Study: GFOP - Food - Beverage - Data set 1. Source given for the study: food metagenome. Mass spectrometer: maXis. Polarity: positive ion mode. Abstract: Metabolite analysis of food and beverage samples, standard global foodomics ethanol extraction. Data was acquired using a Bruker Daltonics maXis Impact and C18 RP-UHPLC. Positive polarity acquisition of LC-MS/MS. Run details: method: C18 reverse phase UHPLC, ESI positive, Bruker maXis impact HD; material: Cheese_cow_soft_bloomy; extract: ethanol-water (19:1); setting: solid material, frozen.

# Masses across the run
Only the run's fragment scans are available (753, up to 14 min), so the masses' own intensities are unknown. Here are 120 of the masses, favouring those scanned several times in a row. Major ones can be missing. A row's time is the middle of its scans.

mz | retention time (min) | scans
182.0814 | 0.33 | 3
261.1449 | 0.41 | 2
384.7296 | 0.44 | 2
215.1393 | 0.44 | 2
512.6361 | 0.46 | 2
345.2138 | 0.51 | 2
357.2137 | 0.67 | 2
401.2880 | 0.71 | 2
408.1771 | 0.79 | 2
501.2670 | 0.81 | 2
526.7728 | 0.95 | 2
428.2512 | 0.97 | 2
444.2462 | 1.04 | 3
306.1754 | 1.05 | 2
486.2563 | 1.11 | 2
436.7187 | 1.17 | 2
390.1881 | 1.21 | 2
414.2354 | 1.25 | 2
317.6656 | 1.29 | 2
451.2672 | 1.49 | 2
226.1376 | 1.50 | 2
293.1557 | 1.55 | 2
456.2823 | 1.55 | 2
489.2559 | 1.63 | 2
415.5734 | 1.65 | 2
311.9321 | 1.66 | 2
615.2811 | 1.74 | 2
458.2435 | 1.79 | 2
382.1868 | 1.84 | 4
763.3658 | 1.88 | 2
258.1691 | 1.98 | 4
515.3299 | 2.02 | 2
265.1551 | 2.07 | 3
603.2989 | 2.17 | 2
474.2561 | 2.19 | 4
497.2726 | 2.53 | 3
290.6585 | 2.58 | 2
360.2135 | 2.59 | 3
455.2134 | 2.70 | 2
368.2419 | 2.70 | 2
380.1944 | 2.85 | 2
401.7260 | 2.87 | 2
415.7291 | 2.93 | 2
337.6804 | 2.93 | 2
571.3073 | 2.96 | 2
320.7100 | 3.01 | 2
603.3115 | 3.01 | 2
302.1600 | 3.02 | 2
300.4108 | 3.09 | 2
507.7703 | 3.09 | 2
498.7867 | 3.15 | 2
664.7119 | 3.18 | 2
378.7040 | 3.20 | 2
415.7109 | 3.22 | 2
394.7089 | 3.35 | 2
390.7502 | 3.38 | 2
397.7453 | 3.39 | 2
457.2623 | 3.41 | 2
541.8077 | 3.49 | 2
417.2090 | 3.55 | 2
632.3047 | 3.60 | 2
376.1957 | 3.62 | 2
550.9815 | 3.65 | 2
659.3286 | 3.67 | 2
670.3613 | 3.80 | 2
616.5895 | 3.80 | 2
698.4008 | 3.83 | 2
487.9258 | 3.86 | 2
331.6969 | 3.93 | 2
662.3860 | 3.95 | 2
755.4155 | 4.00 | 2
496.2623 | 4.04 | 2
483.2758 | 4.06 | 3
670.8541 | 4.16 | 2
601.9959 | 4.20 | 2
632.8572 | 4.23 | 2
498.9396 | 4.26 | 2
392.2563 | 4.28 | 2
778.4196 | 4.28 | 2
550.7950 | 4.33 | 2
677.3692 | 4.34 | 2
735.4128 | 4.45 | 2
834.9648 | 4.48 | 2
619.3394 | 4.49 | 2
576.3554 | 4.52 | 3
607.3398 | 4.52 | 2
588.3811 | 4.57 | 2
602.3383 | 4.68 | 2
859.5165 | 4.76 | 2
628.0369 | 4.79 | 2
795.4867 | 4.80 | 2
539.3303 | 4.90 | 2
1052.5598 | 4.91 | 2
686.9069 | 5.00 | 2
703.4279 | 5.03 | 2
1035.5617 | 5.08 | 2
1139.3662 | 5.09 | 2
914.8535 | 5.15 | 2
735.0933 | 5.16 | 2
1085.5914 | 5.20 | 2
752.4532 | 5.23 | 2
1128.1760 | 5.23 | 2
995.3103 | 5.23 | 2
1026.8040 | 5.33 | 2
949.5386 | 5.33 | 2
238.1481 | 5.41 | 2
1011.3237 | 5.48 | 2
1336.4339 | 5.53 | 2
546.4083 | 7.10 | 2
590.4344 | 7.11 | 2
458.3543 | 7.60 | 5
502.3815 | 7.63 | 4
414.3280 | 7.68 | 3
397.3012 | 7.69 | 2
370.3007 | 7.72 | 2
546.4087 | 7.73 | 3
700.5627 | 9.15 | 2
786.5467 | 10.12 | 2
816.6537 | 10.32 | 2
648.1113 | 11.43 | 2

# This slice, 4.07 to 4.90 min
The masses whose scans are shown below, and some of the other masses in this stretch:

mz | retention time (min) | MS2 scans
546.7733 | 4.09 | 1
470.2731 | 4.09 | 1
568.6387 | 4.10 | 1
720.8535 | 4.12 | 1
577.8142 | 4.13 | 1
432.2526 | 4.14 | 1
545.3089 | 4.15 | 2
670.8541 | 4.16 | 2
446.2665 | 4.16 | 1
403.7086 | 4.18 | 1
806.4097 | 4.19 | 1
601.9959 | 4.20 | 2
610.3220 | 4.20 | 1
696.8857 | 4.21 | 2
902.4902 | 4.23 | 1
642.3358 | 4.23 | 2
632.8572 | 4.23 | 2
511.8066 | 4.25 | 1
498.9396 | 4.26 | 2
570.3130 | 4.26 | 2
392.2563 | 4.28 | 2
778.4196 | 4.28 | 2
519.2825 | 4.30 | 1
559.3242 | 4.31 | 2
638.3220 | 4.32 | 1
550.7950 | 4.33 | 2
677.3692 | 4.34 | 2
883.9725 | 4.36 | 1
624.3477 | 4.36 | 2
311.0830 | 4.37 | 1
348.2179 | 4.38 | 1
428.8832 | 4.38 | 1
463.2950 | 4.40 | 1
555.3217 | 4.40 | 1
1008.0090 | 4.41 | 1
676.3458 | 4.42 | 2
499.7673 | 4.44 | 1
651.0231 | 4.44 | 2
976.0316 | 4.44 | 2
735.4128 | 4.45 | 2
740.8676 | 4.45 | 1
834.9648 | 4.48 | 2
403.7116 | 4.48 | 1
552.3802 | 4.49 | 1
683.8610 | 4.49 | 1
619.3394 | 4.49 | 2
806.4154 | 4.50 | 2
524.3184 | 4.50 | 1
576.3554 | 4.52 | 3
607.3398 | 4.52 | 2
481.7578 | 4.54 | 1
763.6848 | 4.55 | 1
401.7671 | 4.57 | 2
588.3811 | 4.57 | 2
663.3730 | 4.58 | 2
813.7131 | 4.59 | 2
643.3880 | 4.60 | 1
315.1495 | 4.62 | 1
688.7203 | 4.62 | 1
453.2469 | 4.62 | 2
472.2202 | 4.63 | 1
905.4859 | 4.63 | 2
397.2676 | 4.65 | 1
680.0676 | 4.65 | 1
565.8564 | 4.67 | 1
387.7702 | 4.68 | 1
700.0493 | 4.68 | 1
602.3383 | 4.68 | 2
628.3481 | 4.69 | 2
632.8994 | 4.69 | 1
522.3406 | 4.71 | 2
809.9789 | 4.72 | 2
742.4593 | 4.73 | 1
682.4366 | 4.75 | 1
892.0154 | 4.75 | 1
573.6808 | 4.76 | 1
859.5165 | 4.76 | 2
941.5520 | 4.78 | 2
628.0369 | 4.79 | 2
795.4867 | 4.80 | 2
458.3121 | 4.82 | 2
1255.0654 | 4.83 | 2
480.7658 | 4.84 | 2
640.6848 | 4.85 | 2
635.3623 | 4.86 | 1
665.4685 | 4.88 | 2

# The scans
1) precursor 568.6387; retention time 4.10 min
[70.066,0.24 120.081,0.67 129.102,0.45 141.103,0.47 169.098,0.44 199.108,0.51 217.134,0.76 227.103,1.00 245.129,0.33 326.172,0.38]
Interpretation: Fragments with one fitting formula: 169.098 C8H13N2O2+, 141.103 C7H13N2O+, 129.102 C6H13N2O+, 120.081 C8H10N+, 70.066 C4H8N+.

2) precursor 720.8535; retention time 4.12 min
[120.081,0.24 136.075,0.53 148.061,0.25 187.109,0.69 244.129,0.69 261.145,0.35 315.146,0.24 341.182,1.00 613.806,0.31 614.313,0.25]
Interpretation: Fragments with one fitting formula: 120.081 C8H10N+.

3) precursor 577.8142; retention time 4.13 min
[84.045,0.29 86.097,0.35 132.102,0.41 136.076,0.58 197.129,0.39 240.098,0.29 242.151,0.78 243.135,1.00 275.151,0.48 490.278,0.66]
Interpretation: Fragments with one fitting formula: 136.076 C8H10NO+, 132.102 C6H14NO2+, 86.097 C5H12N+, 84.045 C4H6NO+.

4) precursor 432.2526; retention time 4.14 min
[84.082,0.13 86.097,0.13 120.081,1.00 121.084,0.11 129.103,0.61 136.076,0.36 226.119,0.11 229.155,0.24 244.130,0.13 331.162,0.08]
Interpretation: Fragments with one fitting formula: 136.076 C8H10NO+, 129.103 C6H13N2O+, 120.081 C8H10N+, 86.097 C5H12N+, 84.082 C5H10N+.

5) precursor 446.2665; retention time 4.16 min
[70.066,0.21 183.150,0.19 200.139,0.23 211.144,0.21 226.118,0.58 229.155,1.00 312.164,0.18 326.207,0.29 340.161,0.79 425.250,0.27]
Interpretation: Unknown.

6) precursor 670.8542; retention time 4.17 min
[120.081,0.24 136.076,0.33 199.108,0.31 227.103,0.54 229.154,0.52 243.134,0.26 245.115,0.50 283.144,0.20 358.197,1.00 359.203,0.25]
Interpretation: Fragments with one fitting formula: 136.076 C8H10NO+, 120.081 C8H10N+.

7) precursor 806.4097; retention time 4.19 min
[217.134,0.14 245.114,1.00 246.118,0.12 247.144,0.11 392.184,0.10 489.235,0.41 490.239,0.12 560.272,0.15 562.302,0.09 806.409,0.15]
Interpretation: [M+H]+ of C41H55N7O10; a weak lead is CC(NC(=O)C(NC(=O)C(N)Cc1ccccc1)C(C)C)C(=O)N1CCCC1C(=O)NC(Cc1ccccc1)C(=O)N1CCCC1C(=O)NC(CCC(=O)O)C(=O)O or something close to it. Estimated probability 0.60. Class: Carboxylic acids and derivatives.
Assigned peaks:
- m/z 806.409 C41H56N7O10+ precursor
- m/z 560.272 C27H38N5O8+
- m/z 489.235 C24H33N4O7+
- m/z 247.144 C14H19N2O2+
- m/z 217.134 C13H17N2O+

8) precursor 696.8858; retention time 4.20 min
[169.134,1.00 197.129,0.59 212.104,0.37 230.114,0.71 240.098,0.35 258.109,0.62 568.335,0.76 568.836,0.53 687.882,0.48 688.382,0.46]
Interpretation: Fragments with one fitting formula: 169.134 C9H17N2O+.

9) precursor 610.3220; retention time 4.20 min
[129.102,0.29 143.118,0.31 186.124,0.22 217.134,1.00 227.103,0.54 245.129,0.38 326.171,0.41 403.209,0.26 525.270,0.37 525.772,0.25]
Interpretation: Fragments with one fitting formula: 143.118 C7H15N2O+.

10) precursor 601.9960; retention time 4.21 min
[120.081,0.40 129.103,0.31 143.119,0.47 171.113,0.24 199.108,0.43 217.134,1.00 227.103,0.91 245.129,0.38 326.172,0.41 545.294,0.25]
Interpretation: Fragments with one fitting formula: 143.119 C7H15N2O+, 129.103 C6H13N2O+, 120.081 C8H10N+.

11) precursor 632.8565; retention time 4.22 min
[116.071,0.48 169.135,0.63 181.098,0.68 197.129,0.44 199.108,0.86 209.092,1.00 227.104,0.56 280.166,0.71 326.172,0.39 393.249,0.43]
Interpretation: Fragments with one fitting formula: 169.135 C9H17N2O+, 116.071 C5H10NO2+.

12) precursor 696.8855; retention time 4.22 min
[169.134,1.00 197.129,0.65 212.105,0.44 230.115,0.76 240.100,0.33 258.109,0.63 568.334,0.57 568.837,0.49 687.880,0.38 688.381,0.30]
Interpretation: Fragments with one fitting formula: 169.134 C9H17N2O+.

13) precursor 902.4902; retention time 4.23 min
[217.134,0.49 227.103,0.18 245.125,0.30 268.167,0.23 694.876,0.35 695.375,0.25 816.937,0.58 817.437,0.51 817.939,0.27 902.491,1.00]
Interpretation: No annotation.

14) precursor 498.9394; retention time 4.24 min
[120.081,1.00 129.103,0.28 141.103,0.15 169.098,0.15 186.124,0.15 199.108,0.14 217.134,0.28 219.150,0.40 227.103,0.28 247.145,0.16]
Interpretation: Fragments with one fitting formula: 141.103 C7H13N2O+, 129.103 C6H13N2O+, 120.081 C8H10N+.

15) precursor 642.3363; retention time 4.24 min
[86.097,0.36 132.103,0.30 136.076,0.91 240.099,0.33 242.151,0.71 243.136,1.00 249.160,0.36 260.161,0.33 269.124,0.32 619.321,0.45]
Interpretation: Fragments with one fitting formula: 136.076 C8H10NO+, 132.103 C6H14NO2+, 86.097 C5H12N+.

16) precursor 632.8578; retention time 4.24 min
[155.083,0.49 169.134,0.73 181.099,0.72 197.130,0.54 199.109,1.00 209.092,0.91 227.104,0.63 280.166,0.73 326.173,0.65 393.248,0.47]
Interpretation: Fragments with one fitting formula: 169.134 C9H17N2O+.

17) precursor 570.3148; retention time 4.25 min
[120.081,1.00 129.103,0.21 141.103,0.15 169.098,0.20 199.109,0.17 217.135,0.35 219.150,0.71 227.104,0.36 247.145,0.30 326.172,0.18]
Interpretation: Fragments with one fitting formula: 141.103 C7H13N2O+, 129.103 C6H13N2O+, 120.081 C8H10N+.

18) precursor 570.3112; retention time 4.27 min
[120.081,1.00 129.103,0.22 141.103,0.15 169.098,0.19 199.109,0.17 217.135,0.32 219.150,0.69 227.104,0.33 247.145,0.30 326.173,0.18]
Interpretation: Fragments with one fitting formula: 141.103 C7H13N2O+, 129.103 C6H13N2O+, 120.081 C8H10N+.

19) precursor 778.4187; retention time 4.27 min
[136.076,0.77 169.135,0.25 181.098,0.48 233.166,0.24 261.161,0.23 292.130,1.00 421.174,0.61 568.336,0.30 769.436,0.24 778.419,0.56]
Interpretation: Fragments with one fitting formula: 136.076 C8H10NO+.

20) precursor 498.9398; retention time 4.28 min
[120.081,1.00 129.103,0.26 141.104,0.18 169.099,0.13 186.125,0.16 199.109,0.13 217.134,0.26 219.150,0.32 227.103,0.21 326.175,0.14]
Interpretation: Fragments with one fitting formula: 129.103 C6H13N2O+, 120.081 C8H10N+.

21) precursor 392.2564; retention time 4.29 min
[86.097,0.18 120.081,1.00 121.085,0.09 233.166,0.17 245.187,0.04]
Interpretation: [M+H]+ of C21H33N3O4; a weak lead is Phe-Leu-Ile, CCC(C)C(NC(=O)C(CC(C)C)NC(=O)C(N)Cc1ccccc1)C(=O)O or something close to it. Estimated probability 0.53. Class: Polypeptides.
Assigned peaks:
- m/z 245.187 C12H25N2O3+ loss of C9H9NO
- m/z 233.166 C14H21N2O+ loss of C7H13NO3
- m/z 120.081 C8H10N+
- m/z 86.097 C5H12N+

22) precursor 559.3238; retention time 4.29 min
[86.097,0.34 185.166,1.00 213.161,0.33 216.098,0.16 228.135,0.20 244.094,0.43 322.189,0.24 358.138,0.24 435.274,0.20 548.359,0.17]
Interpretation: Best ion formula, uncertain: C28H43N6O6+. This scan alone may not settle the call. Estimated probability 0.72.
Assigned peaks:
- m/z 358.138 C16H18N6O4+•
- m/z 244.094 C9H14N3O5+
- m/z 228.135 C10H18N3O3+
- m/z 216.098 C8H14N3O4+
- m/z 213.161 C11H21N2O2+
- m/z 185.166 C10H21N2O+
- m/z 86.097 C5H12N+

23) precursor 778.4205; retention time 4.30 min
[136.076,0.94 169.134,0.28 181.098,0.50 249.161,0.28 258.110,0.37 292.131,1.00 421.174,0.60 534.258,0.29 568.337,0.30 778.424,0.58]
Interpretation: Fragments with one fitting formula: 169.134 C9H17N2O+, 136.076 C8H10NO+.

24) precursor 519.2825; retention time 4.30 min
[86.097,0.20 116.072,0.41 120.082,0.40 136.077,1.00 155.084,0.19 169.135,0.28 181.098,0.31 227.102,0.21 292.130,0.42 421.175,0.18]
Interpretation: Fragments with one fitting formula: 136.077 C8H10NO+, 120.082 C8H10N+, 86.097 C5H12N+.

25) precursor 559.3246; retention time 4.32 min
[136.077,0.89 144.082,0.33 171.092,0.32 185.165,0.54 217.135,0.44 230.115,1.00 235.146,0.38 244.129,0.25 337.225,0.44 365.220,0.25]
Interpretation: Best ion formula, uncertain: C28H43N6O6+. This scan alone may not settle the call. Estimated probability 0.65.
Assigned peaks:
- m/z 337.225 C17H29N4O3+
- m/z 244.129 C10H18N3O4+
- m/z 230.115 C9H16N3O4+
- m/z 217.135 C13H17N2O+
- m/z 185.165 C10H21N2O+
- m/z 171.092 C11H11N2+
- m/z 144.082 C10H10N+
- m/z 136.077 C8H10NO+

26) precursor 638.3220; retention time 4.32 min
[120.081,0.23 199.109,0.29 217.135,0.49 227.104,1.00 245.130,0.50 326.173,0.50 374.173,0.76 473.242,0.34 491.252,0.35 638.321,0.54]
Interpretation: Ion C33H44N5O8+, likely [M+H]+ of C33H43N5O8; structure open. Estimated probability 0.99.
Candidates for C33H43N5O8 [M+H]+, with the chance of each:
- CC(C)C(NC(=O)C(CCC(=O)O)NC(=O)C1CCCN1C(=O)C(N)Cc1ccccc1)C(=O)NC(Cc1ccccc1)C(=O)O (in silico) 0.22
- something else 0.78
Assigned peaks:
- m/z 638.321 C33H44N5O8+ precursor
- m/z 245.130 C14H17N2O2+
- m/z 217.135 C13H17N2O+
- m/z 199.109 C9H15N2O3+
- m/z 120.081 C8H10N+

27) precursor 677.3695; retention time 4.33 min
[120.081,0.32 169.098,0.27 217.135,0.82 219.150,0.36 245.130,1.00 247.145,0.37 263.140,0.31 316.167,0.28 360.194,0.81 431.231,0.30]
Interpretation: [M+H]+ of C36H48N6O7; probably CC(NC(=O)C(NC(=O)C(N)Cc1ccccc1)C(C)C)C(=O)N1CCCC1C(=O)NC(Cc1ccccc1)C(=O)N1CCCC1C(=O)O or a near isomer. Estimated probability 0.76. Class: Polypeptides.
Assigned peaks:
- m/z 316.167 C17H22N3O3+
- m/z 263.140 C14H19N2O3+
- m/z 247.145 C14H19N2O2+
- m/z 245.130 C14H17N2O2+
- m/z 219.150 C13H19N2O+
- m/z 217.135 C13H17N2O+
- m/z 169.098 C8H13N2O2+
- m/z 120.081 C8H10N+

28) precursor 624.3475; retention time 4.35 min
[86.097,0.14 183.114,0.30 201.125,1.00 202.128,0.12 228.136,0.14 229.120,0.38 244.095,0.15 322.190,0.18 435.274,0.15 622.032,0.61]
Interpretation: Fragments with one fitting formula: 86.097 C5H12N+.

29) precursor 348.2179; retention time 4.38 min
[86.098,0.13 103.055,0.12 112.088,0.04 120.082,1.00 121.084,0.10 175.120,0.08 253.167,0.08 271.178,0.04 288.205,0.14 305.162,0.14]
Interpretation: Ion C20H30NO4+, likely [M+H]+ of C20H29NO4; structure open.

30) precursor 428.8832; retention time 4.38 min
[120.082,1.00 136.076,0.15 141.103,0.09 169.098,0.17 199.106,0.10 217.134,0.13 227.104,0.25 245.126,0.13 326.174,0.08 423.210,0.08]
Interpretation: Fragments with one fitting formula: 141.103 C7H13N2O+, 120.082 C8H10N+.

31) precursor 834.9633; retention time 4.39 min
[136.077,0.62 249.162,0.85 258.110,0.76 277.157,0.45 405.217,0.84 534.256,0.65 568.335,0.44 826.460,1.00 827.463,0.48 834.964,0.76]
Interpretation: Fragments with one fitting formula: 136.077 C8H10NO+.

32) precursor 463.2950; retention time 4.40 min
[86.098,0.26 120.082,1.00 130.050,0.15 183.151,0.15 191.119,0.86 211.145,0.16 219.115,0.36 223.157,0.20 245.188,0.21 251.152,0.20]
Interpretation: Ion C24H39N4O5+, likely [M+H]+ of C24H38N4O5; structure open. Estimated probability 0.99. Class: Polypeptides.
Candidates for C24H38N4O5 [M+H]+, with the chance of each:
- CC(C)CC(NC(=O)C(CC(C)C)NC(=O)C(Cc1ccccc1)NC(=O)C(C)N)C(=O)O (in silico) 0.09
- CCC(C)C(NC(=O)C(CC(C)C)NC(=O)C(Cc1ccccc1)NC(=O)C(C)N)C(=O)O (in silico) 0.03
- something else 0.88
Assigned peaks:
- m/z 251.152 C14H21NO3+•
- m/z 245.188 C15H23N3+•
- m/z 223.157 C13H21NO2+•
- m/z 211.145 C11H19N2O2+
- m/z 130.050 C5H8NO3+
- m/z 120.082 C8H10N+

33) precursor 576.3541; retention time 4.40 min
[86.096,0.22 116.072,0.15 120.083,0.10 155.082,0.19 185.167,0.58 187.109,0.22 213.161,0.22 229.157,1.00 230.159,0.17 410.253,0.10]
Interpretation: Fragments with one fitting formula: 86.096 C5H12N+.

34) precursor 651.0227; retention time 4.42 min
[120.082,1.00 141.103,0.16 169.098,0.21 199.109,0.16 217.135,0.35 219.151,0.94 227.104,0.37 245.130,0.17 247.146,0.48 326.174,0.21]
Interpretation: Fragments with one fitting formula: 141.103 C7H13N2O+, 120.082 C8H10N+.

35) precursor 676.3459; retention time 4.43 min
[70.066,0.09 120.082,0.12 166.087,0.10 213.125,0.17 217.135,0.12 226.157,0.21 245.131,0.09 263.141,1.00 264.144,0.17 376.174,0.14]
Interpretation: Fragments with one fitting formula: 166.087 C9H12NO2+, 120.082 C8H10N+.

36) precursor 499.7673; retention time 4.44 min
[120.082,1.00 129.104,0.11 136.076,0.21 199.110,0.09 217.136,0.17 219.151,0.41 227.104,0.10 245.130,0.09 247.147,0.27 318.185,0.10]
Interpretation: Fragments with one fitting formula: 136.076 C8H10NO+, 120.082 C8H10N+.

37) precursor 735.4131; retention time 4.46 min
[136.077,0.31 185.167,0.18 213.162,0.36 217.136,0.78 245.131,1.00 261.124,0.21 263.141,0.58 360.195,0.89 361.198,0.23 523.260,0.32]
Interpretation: The ion is C39H55N6O8+.

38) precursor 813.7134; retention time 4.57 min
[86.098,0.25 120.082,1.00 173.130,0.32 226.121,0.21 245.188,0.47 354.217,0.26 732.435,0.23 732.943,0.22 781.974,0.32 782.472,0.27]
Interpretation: Not annotated.

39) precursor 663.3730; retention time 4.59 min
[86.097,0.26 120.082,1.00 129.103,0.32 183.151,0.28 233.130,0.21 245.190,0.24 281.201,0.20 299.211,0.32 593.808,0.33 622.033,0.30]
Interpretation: Unknown.

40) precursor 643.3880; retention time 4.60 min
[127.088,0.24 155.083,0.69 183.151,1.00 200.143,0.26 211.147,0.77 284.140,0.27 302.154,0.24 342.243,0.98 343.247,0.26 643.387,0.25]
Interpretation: Unassigned.

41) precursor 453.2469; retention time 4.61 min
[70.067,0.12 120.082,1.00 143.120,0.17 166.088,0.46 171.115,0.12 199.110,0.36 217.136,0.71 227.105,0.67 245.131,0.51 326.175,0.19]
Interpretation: Best ion formula, uncertain: C23H34N4NaO4+. This ion alone may not settle the call.

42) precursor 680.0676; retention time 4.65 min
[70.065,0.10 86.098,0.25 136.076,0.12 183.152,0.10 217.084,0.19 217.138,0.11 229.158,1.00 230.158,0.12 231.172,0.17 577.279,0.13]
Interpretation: Fragments with one fitting formula: 70.065 C4H8N+.

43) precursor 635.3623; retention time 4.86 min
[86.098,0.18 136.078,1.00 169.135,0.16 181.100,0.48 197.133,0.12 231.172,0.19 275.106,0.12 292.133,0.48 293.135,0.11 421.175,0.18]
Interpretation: Fragments with one fitting formula: 169.135 C9H17N2O+.

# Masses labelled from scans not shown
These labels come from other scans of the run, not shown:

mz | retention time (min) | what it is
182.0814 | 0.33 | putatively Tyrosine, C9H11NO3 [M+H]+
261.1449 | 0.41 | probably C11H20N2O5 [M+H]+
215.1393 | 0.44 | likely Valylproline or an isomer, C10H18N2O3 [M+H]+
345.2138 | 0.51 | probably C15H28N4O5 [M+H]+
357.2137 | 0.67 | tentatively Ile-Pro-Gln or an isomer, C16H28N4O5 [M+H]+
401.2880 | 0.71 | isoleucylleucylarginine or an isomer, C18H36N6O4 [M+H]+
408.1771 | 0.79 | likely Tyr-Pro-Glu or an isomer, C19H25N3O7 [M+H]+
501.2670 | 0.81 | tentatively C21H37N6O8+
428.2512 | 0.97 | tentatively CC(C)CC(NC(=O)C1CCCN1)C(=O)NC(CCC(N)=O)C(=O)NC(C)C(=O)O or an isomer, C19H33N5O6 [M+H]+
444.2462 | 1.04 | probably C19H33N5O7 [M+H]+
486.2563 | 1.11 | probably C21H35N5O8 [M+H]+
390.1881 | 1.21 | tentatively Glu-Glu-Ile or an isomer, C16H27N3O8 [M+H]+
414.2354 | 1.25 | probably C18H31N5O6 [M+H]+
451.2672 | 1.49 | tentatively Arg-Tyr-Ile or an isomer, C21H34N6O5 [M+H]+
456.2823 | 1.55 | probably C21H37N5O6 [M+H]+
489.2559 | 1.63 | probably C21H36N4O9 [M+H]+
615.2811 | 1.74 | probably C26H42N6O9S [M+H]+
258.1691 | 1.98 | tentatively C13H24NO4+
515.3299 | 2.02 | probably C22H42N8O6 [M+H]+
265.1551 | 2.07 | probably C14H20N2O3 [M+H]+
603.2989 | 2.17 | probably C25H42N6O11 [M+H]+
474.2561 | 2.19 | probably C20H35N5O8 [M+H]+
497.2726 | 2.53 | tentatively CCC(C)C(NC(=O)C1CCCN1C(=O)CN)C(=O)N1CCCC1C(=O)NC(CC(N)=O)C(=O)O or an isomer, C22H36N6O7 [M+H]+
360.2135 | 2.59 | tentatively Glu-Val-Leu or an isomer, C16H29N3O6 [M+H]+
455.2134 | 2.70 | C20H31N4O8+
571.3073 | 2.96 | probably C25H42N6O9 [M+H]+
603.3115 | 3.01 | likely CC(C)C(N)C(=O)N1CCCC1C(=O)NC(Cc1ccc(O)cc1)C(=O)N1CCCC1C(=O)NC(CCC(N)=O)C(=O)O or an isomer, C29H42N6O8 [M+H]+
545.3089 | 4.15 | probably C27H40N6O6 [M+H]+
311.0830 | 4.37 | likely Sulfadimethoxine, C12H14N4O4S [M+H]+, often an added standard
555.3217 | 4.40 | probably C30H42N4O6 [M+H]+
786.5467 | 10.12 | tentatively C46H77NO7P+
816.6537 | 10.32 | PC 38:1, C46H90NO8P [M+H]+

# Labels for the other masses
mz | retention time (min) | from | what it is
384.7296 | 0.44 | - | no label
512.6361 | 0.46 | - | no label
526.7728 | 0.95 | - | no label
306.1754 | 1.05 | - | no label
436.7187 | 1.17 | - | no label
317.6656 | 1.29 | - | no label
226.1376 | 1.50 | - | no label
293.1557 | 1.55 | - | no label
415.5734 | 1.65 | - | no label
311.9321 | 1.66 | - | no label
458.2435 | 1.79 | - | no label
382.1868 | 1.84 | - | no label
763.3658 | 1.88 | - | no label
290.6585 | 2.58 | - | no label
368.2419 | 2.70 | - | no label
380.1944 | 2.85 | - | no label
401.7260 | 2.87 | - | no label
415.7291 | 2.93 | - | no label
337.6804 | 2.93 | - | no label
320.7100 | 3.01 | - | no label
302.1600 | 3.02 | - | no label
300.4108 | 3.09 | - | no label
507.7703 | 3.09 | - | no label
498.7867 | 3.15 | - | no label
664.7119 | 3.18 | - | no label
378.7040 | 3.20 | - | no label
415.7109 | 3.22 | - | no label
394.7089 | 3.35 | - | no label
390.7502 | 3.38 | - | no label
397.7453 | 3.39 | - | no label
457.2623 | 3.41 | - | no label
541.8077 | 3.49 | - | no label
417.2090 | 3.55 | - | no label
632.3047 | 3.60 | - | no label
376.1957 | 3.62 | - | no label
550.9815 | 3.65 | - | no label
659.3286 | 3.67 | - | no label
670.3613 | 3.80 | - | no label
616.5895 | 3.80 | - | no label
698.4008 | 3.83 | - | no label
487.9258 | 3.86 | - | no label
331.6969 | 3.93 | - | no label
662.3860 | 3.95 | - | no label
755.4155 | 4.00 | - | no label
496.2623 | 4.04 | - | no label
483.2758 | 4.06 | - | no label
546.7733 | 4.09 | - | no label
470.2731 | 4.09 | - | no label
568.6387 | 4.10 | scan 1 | no label
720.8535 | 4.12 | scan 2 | no label
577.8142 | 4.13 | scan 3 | no label
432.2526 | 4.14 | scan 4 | no label
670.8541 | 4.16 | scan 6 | no label
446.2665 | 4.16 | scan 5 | no label
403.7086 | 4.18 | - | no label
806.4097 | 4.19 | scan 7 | tentatively CC(NC(=O)C(NC(=O)C(N)Cc1ccccc1)C(C)C)C(=O)N1CCCC1C(=O)NC(Cc1ccccc1)C(=O)N1CCCC1C(=O)NC(CCC(=O)O)C(=O)O or an isomer, C41H55N7O10 [M+H]+
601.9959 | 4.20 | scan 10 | no label
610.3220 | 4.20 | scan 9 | no label
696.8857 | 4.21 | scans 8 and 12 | no label
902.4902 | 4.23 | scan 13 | no label
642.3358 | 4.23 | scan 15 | no label
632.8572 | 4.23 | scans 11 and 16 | no label
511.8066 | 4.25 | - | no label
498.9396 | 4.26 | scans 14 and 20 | no label
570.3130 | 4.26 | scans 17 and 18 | no label
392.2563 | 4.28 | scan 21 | tentatively Phe-Leu-Ile or an isomer, C21H33N3O4 [M+H]+
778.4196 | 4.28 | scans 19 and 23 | no label
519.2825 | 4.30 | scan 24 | no label
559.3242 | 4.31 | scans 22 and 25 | tentatively C28H43N6O6+
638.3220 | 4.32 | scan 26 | probably C33H43N5O8 [M+H]+
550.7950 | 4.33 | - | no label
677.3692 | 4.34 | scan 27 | likely CC(NC(=O)C(NC(=O)C(N)Cc1ccccc1)C(C)C)C(=O)N1CCCC1C(=O)NC(Cc1ccccc1)C(=O)N1CCCC1C(=O)O or an isomer, C36H48N6O7 [M+H]+
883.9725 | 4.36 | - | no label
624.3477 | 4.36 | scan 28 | no label
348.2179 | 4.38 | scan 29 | probably C20H29NO4 [M+H]+
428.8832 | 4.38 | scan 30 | no label
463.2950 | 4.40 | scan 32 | probably C24H38N4O5 [M+H]+
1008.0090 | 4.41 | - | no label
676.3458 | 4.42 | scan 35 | no label
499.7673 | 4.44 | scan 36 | no label
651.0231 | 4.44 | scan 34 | no label
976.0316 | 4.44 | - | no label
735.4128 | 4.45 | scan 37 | probably C39H55N6O8+
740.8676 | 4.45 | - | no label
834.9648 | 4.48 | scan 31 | no label
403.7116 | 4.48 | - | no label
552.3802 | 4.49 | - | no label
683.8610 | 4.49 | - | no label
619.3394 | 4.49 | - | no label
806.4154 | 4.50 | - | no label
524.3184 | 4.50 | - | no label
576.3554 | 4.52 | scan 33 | no label
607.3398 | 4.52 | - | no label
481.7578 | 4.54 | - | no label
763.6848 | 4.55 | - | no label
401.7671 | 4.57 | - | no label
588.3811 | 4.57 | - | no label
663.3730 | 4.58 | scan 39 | no label
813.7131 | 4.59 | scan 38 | no label
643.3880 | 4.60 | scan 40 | no label
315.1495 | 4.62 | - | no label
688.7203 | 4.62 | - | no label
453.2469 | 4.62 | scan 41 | tentatively C23H34N4NaO4+
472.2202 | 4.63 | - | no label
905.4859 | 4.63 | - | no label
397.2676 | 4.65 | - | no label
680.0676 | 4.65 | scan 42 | no label
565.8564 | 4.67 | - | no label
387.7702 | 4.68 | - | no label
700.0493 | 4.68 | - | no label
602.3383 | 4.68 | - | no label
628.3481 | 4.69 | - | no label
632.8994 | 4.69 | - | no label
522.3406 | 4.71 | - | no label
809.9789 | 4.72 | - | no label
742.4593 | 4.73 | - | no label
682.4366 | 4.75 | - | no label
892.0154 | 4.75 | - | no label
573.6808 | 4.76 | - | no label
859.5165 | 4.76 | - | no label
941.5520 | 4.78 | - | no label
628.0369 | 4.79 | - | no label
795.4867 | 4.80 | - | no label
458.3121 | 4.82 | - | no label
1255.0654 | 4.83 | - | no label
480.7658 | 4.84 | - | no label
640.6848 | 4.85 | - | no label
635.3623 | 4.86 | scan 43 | no label
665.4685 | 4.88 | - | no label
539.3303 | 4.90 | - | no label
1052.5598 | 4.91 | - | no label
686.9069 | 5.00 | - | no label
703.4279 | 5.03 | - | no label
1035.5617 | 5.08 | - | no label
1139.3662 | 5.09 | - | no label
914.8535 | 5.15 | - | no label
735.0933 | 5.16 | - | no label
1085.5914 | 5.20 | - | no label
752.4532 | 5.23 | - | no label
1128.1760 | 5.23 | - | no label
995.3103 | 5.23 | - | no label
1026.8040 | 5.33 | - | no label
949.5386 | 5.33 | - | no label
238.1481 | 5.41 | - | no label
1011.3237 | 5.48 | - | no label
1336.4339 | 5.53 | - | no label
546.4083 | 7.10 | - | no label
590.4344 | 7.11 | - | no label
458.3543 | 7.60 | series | likely an ethoxylated polymer, in a series 44.026 Da apart in neutral mass
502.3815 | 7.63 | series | likely an ethoxylated polymer, in a series 44.026 Da apart in neutral mass
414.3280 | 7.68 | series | likely an ethoxylated polymer, in a series 44.026 Da apart in neutral mass
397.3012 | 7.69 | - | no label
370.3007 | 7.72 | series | likely an ethoxylated polymer, in a series 44.026 Da apart in neutral mass
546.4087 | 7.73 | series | likely an ethoxylated polymer, in a series 44.026 Da apart in neutral mass
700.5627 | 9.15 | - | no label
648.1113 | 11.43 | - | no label